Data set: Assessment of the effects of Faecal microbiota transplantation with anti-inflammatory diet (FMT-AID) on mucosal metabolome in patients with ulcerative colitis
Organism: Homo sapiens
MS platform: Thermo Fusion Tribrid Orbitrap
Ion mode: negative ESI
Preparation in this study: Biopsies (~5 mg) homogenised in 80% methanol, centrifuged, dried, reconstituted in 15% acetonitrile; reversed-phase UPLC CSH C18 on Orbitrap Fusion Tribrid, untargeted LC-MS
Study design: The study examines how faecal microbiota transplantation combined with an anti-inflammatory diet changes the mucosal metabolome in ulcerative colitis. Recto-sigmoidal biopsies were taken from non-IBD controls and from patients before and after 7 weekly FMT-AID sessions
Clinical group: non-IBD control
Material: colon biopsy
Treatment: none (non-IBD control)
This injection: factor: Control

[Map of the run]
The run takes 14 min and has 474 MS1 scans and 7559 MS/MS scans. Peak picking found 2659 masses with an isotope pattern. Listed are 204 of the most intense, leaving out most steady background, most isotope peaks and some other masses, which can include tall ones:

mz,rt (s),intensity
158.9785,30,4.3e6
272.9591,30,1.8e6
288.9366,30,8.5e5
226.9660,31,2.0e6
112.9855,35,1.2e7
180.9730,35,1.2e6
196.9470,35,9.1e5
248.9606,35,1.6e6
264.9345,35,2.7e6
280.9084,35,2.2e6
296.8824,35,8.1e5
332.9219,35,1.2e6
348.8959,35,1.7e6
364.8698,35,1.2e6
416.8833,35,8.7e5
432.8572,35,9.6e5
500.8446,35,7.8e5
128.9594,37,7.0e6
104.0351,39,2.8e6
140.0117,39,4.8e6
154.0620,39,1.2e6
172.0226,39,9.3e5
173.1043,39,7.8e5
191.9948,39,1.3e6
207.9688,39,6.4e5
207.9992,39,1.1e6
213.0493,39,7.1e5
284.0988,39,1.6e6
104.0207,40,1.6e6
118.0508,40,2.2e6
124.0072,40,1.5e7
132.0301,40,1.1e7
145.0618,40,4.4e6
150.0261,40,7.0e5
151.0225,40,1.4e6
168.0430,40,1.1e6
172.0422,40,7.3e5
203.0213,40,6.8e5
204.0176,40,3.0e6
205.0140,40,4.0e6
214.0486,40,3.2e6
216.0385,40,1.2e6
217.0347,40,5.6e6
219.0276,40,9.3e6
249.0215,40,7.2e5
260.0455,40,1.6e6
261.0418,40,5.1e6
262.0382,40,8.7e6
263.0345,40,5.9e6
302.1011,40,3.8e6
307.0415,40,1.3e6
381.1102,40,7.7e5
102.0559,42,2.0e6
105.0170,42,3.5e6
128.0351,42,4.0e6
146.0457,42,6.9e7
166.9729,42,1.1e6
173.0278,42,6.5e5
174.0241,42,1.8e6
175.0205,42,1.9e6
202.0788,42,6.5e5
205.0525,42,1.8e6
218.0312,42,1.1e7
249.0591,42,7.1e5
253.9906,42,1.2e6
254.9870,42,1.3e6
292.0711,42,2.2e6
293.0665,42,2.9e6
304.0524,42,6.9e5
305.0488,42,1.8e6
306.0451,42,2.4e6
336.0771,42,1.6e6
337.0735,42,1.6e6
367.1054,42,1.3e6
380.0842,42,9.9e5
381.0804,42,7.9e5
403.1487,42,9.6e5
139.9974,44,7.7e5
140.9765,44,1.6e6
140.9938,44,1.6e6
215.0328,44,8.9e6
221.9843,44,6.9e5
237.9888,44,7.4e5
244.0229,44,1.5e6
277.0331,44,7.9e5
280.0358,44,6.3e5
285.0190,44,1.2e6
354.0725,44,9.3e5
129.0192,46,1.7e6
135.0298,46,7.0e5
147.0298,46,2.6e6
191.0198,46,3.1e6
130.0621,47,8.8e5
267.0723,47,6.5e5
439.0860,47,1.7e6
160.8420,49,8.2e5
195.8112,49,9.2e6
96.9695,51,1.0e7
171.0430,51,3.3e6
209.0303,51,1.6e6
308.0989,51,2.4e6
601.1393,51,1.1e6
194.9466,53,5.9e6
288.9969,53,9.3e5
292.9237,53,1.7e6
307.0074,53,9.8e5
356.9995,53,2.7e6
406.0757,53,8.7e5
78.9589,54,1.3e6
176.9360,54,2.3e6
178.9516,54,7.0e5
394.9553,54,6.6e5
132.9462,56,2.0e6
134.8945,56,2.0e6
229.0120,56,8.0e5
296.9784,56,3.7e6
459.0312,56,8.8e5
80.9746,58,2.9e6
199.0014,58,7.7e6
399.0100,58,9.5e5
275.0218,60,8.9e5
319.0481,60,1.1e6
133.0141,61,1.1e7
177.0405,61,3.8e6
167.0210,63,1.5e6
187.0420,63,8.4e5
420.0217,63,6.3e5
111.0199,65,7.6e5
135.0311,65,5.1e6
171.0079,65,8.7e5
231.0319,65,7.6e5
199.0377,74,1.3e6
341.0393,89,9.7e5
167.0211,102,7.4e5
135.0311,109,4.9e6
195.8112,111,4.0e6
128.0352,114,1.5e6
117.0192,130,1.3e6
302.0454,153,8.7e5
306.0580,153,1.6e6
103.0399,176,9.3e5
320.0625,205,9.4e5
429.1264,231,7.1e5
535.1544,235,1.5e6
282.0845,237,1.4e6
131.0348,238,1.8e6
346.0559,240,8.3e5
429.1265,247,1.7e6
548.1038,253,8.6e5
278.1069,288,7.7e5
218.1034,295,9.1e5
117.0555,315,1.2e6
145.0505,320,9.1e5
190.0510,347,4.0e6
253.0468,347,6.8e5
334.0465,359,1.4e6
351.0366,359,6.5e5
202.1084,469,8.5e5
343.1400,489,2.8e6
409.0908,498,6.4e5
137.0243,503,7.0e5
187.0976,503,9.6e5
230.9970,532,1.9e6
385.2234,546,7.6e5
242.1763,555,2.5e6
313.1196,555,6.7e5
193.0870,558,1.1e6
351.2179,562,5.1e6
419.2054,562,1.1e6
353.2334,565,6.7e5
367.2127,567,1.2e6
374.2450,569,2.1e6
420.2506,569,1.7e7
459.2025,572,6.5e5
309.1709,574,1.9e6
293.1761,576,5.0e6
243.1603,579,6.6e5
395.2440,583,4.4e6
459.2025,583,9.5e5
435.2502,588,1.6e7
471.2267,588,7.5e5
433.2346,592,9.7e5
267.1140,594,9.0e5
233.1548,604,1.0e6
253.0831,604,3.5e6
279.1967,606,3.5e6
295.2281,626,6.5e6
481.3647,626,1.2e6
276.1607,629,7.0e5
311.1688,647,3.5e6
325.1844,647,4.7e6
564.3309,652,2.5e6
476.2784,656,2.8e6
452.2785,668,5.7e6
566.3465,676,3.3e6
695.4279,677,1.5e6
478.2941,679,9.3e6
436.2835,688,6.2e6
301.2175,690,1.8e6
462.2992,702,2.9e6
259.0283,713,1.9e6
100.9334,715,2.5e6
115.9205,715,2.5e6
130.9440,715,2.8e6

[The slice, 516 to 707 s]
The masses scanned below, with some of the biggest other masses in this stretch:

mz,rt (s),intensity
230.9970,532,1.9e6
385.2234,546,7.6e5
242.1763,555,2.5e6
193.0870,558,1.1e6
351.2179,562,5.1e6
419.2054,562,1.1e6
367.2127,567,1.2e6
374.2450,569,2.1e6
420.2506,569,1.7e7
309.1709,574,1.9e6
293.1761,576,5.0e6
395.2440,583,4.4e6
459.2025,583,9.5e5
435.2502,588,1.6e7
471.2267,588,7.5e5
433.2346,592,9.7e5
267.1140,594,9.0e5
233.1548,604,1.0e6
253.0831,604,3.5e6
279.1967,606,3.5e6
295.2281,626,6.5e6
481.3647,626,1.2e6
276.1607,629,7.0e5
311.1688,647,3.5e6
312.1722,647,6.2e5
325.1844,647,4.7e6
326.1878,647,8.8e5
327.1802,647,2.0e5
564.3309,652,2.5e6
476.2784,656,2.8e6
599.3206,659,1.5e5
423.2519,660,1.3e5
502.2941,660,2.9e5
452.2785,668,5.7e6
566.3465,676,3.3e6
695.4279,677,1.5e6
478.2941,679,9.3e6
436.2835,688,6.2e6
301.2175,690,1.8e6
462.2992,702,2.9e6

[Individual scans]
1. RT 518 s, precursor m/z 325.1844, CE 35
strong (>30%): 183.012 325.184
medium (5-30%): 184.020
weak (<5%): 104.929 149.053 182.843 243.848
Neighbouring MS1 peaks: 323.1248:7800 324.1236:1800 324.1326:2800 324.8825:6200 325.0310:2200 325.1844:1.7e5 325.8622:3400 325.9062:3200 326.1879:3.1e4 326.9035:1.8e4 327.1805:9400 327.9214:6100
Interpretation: [M-H]- of C18H30O3S; a weak lead is Dodecylbenzenesulfonic acid, CCCCCCCCCCCCc1ccc(S(=O)(=O)O)cc1 or something close to it. Estimated probability 0.61. Class: Benzene and substituted derivatives.
Assigned peaks: 183.012 C8H7O3S- | 184.020 C8H8O3S-• | 325.184 precursor

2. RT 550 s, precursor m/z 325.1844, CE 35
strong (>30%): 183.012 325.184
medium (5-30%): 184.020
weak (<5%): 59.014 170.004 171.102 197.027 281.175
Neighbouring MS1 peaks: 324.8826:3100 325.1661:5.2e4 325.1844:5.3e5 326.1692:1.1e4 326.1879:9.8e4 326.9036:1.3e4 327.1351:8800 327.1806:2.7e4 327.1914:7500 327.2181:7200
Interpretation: C18H29O3S-; most likely C18H30O3S as [M-H]-. No structure assigned. Estimated probability 0.99. Class: Benzene and substituted derivatives.
Assigned peaks: 59.014 C2H3O2- | 171.102 C9H15O3- | 183.012 C8H7O3S- | 184.020 C8H8O3S-• | 325.184 precursor
Possible structures for C18H30O3S [M-H]- (probability): 4-dodecan-2-ylbenzenesulfonic acid, CCCCCCCCCCC(C)c1ccc(S(=O)(=O)O)cc1, p=0.24 | 4-dodecan-3-ylbenzenesulfonic acid, CCCCCCCCCC(CC)c1ccc(S(=O)(=O)O)cc1, p=0.23 | Dodecylbenzenesulfonic acid, CCCCCCCCCCCCc1ccc(S(=O)(=O)O)cc1, p=0.05 | other, p=0.48

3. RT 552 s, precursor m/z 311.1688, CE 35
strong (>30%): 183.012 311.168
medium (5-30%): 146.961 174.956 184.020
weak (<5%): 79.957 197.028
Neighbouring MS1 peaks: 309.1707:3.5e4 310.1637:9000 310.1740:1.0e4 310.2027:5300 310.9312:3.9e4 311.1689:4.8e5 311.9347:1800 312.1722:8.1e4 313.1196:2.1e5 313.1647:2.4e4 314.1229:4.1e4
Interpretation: C17H27O3S-; most likely C17H28O3S as [M-H]-. No structure assigned. Estimated probability 1.00. Class: Benzene and substituted derivatives.
Assigned peaks: 183.012 C8H7O3S- | 184.020 C8H8O3S-• | 311.168 precursor
Possible structures for C17H28O3S [M-H]- (probability): 4-undecan-3-ylbenzenesulfonic acid, CCCCCCCCC(CC)c1ccc(S(=O)(=O)O)cc1, p=0.12 | 4-undecan-6-ylbenzenesulfonic acid, CCCCCC(CCCCC)c1ccc(S(=O)(=O)O)cc1, p=0.11 | 4-undecan-2-ylbenzenesulfonic acid, CCCCCCCCCC(C)c1ccc(S(=O)(=O)O)cc1, p=0.06 | C11-LAS, CCCCCCC(CCCC)c1ccc(S(=O)(=O)O)cc1, p=0.05 | other, p=0.66

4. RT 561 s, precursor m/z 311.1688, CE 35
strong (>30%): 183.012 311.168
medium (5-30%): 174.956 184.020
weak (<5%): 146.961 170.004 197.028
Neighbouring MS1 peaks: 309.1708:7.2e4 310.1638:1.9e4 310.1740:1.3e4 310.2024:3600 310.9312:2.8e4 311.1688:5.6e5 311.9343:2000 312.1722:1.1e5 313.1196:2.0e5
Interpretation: C17H27O3S-; most likely C17H28O3S as [M-H]-. No structure assigned. Estimated probability 0.98. Class: Benzene and substituted derivatives.
Assigned peaks: 183.012 C8H7O3S- | 184.020 C8H8O3S-• | 197.028 C9H9O3S- | 311.168 precursor
Possible structures for C17H28O3S [M-H]- (probability): 4-undecan-3-ylbenzenesulfonic acid, CCCCCCCCC(CC)c1ccc(S(=O)(=O)O)cc1, p=0.13 | 4-undecan-6-ylbenzenesulfonic acid, CCCCCC(CCCCC)c1ccc(S(=O)(=O)O)cc1, p=0.11 | C11-LAS, CCCCCCC(CCCC)c1ccc(S(=O)(=O)O)cc1, p=0.07 | 4-undecan-2-ylbenzenesulfonic acid, CCCCCCCCCC(C)c1ccc(S(=O)(=O)O)cc1, p=0.07 | other, p=0.62

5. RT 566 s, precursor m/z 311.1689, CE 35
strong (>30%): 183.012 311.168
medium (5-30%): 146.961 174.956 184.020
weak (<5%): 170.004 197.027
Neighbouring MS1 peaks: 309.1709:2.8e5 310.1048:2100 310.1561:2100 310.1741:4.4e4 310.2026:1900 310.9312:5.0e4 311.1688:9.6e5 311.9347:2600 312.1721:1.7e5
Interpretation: C17H27O3S-; most likely C17H28O3S as [M-H]-. No structure assigned. Estimated probability 1.00. Class: Benzene and substituted derivatives.
Assigned peaks: 183.012 C8H7O3S- | 184.020 C8H8O3S-• | 311.168 precursor
Possible structures for C17H28O3S [M-H]- (probability): 4-undecan-3-ylbenzenesulfonic acid, CCCCCCCCC(CC)c1ccc(S(=O)(=O)O)cc1, p=0.12 | 4-undecan-6-ylbenzenesulfonic acid, CCCCCC(CCCCC)c1ccc(S(=O)(=O)O)cc1, p=0.11 | 4-undecan-2-ylbenzenesulfonic acid, CCCCCCCCCC(C)c1ccc(S(=O)(=O)O)cc1, p=0.06 | C11-LAS, CCCCCCC(CCCC)c1ccc(S(=O)(=O)O)cc1, p=0.05 | other, p=0.66

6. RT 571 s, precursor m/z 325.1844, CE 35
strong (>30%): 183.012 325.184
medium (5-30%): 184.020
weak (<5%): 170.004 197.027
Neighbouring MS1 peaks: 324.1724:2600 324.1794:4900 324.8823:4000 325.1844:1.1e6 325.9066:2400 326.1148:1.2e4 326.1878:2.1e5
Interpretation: The ion is C18H29O3S-. Estimated probability 1.00.
Assigned peaks: 183.012 C8H7O3S- | 197.027 C9H9O3S- | 325.184 precursor

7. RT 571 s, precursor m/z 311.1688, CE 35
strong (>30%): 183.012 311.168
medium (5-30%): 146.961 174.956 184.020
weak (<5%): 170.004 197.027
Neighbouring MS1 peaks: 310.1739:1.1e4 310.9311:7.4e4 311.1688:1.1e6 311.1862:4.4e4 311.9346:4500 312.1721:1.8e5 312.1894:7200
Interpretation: C17H27O3S-; most likely C17H28O3S as [M-H]-. No structure assigned. Estimated probability 0.99.
Assigned peaks: 183.012 C8H7O3S- | 184.020 C8H8O3S-• | 197.027 C9H9O3S- | 311.168 precursor
Possible structures for C17H28O3S [M-H]- (probability): 4-undecan-3-ylbenzenesulfonic acid, CCCCCCCCC(CC)c1ccc(S(=O)(=O)O)cc1, p=0.12 | 4-undecan-6-ylbenzenesulfonic acid, CCCCCC(CCCCC)c1ccc(S(=O)(=O)O)cc1, p=0.11 | 4-undecan-2-ylbenzenesulfonic acid, CCCCCCCCCC(C)c1ccc(S(=O)(=O)O)cc1, p=0.06 | C11-LAS, CCCCCCC(CCCC)c1ccc(S(=O)(=O)O)cc1, p=0.05 | other, p=0.66

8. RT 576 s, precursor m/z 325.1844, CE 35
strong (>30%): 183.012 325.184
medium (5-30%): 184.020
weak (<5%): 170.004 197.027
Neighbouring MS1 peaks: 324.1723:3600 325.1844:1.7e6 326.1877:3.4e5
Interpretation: The ion is C18H29O3S-. Estimated probability 1.00.
Assigned peaks: 183.012 C8H7O3S- | 184.020 C8H8O3S-• | 197.027 C9H9O3S- | 325.184 precursor

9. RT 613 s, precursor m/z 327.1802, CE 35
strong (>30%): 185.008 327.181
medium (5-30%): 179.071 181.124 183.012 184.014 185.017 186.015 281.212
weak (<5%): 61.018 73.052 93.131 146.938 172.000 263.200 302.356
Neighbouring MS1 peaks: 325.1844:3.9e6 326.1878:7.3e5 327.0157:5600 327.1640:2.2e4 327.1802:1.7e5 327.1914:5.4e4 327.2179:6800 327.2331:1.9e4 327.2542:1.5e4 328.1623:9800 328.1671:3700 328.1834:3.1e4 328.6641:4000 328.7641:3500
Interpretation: Ion formula probably C18H29O3S-. What was isolated is the M+2 isotope of that ion.

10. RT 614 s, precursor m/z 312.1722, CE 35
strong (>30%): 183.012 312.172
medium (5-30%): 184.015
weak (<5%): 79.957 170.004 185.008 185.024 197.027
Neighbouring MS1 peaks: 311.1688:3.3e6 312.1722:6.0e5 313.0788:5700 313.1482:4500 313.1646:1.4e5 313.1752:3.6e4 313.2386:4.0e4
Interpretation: C17H27O3S-; most likely C17H28O3S as [M-H]-. No structure assigned. Estimated probability 0.93. Class: Benzene and substituted derivatives. What was isolated is the M+1 isotope of that ion.

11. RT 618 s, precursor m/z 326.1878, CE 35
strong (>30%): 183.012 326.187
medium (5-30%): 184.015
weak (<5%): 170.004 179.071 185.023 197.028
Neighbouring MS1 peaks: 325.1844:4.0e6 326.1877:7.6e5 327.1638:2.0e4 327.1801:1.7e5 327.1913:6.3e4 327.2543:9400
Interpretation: C18H29O3S-; most likely C18H30O3S as [M-H]-. No structure assigned. Estimated probability 0.93. Class: Benzene and substituted derivatives. What was isolated is the M+1 isotope of that ion.

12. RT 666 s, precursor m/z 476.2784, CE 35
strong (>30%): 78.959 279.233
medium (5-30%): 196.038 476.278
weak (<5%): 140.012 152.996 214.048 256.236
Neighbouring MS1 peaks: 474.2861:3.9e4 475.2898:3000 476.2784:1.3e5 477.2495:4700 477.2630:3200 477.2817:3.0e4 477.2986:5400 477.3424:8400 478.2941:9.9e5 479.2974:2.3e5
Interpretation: Level 3: LPE 18:2 | C23H44NO7P | [M-H]-.
Assigned peaks: 78.959 O3P- | 140.012 C2H7NO4P- | 152.996 C3H6O5P- | 196.038 C5H11NO5P- | 279.233 C18H31O2- | 476.278 precursor

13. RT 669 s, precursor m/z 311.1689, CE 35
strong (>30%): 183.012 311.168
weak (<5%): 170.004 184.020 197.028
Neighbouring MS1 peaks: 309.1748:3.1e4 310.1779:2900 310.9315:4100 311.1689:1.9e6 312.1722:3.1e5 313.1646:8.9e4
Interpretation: C17H27O3S-; most likely C17H28O3S as [M-H]-. No structure assigned. Estimated probability 0.99. Class: Benzene and substituted derivatives.
Assigned peaks: 183.012 C8H7O3S- | 184.020 C8H8O3S-• | 197.028 C9H9O3S- | 311.168 precursor
Possible structures for C17H28O3S [M-H]- (probability): 4-undecan-3-ylbenzenesulfonic acid, CCCCCCCCC(CC)c1ccc(S(=O)(=O)O)cc1, p=0.13 | 4-undecan-6-ylbenzenesulfonic acid, CCCCCC(CCCCC)c1ccc(S(=O)(=O)O)cc1, p=0.11 | C11-LAS, CCCCCCC(CCCC)c1ccc(S(=O)(=O)O)cc1, p=0.07 | 4-undecan-2-ylbenzenesulfonic acid, CCCCCCCCCC(C)c1ccc(S(=O)(=O)O)cc1, p=0.07 | other, p=0.62

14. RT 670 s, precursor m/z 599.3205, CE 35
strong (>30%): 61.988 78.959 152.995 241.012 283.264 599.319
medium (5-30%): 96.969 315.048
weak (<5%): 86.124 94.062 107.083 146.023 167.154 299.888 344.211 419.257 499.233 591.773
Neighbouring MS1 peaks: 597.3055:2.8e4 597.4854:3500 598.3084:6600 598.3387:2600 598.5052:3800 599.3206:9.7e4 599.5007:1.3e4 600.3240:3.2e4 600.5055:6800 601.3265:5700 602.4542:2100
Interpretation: [M-H]- of LPI 18:0, C27H53O12P (rule-based lipid annotation).
Assigned peaks: 78.959 O3P- | 96.969 H2O4P- | 152.995 C3H6O5P- | 241.012 C6H10O8P- | 283.264 C18H35O2- | 315.048 C9H16O10P- | 419.257 C21H40O6P- | 599.319 precursor

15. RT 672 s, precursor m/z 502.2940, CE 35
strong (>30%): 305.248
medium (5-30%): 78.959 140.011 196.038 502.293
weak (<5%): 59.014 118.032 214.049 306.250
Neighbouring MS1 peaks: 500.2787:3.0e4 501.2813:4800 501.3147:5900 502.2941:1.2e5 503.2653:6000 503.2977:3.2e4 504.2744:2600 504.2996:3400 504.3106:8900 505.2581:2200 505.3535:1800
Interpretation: Level 3: LPE 20:3 | C25H46NO7P | [M-H]-. Double-bond position and branching are not determined.
Assigned peaks: 59.014 C2H3O2- | 78.959 O3P- | 140.011 C2H7NO4P- | 196.038 C5H11NO5P- | 305.248 C20H33O2- | 502.293 precursor

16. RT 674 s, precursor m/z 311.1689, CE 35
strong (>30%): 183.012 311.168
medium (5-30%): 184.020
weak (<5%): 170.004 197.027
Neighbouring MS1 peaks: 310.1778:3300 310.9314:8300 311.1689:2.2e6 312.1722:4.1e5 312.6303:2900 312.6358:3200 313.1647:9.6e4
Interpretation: C17H27O3S-; most likely C17H28O3S as [M-H]-. No structure assigned. Estimated probability 0.99. Class: Benzene and substituted derivatives.
Assigned peaks: 183.012 C8H7O3S- | 184.020 C8H8O3S-• | 311.168 precursor
Possible structures for C17H28O3S [M-H]- (probability): 4-undecan-3-ylbenzenesulfonic acid, CCCCCCCCC(CC)c1ccc(S(=O)(=O)O)cc1, p=0.13 | 4-undecan-6-ylbenzenesulfonic acid, CCCCCC(CCCCC)c1ccc(S(=O)(=O)O)cc1, p=0.11 | C11-LAS, CCCCCCC(CCCC)c1ccc(S(=O)(=O)O)cc1, p=0.07 | 4-undecan-2-ylbenzenesulfonic acid, CCCCCCCCCC(C)c1ccc(S(=O)(=O)O)cc1, p=0.07 | other, p=0.62

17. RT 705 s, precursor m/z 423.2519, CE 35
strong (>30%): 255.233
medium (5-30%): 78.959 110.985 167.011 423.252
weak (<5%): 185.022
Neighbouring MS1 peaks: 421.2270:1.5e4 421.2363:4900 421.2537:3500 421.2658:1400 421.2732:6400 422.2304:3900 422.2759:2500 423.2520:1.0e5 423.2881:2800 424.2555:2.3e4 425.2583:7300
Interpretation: The ion is C20H40O7P-. Estimated probability 1.00. Class: Glycerophospholipids.
Assigned peaks: 78.959 O3P- | 110.985 CH4O4P- | 167.011 C4H8O5P- | 185.022 C4H10O6P- | 255.233 C16H31O2- | 423.252 precursor

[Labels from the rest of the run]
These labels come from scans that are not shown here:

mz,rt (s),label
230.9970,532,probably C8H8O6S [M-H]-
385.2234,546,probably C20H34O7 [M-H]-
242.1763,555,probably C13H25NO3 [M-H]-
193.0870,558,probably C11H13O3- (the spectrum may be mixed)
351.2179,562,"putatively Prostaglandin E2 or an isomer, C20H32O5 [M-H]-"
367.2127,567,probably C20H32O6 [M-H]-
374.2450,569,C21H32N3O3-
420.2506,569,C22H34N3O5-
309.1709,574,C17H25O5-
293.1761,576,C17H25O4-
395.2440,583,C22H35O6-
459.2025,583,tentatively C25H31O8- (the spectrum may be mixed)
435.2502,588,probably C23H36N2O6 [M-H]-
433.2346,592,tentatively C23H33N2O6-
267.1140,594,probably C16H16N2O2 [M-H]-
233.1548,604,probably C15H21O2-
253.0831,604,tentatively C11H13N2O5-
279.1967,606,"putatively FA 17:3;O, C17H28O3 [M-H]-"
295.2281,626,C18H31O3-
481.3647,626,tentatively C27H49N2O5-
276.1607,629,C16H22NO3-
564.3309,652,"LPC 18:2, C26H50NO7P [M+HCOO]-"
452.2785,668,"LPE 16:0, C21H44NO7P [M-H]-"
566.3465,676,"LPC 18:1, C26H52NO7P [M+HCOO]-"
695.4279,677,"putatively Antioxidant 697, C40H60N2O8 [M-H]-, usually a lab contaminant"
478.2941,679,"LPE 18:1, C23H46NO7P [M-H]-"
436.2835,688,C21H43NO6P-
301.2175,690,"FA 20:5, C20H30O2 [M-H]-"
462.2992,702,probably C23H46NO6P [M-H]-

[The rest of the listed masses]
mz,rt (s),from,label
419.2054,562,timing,probably [M-H+HCOONa]- of the molecule that gives 351.2179 (putatively Prostaglandin E2 or an isomer)
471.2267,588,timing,probably [M+Cl]- of the molecule that gives 435.2502 (C23H36N2O6)
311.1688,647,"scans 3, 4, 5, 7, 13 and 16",probably C17H28O3S [M-H]-
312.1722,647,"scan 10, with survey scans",probably an isotope peak of 311.1688
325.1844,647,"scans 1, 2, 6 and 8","tentatively Dodecylbenzenesulfonic acid or an isomer, C18H30O3S [M-H]-, usually a lab contaminant"
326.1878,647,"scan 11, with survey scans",probably an isotope peak of 325.1844
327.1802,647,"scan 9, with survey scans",probably an isotope peak of 325.1844
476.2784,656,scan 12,"LPE 18:2, C23H44NO7P [M-H]-"
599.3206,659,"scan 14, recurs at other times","LPI 18:0, C27H53O12P [M-H]- (perhaps background, or a peak's tail)"
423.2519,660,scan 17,C20H40O7P-
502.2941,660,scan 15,"LPE 20:3, C25H46NO7P [M-H]-"

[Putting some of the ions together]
- At 562 s, 2 masses probably come from one molecule, putatively Prostaglandin E2 or an isomer (C20H32O5): 351.2179 [M-H]- and 419.2054 [M-H+HCOONa]-.
- At 588 s, 2 masses probably come from one molecule, C23H36N2O6: 435.2502 [M-H]- and 471.2267 [M+Cl]-.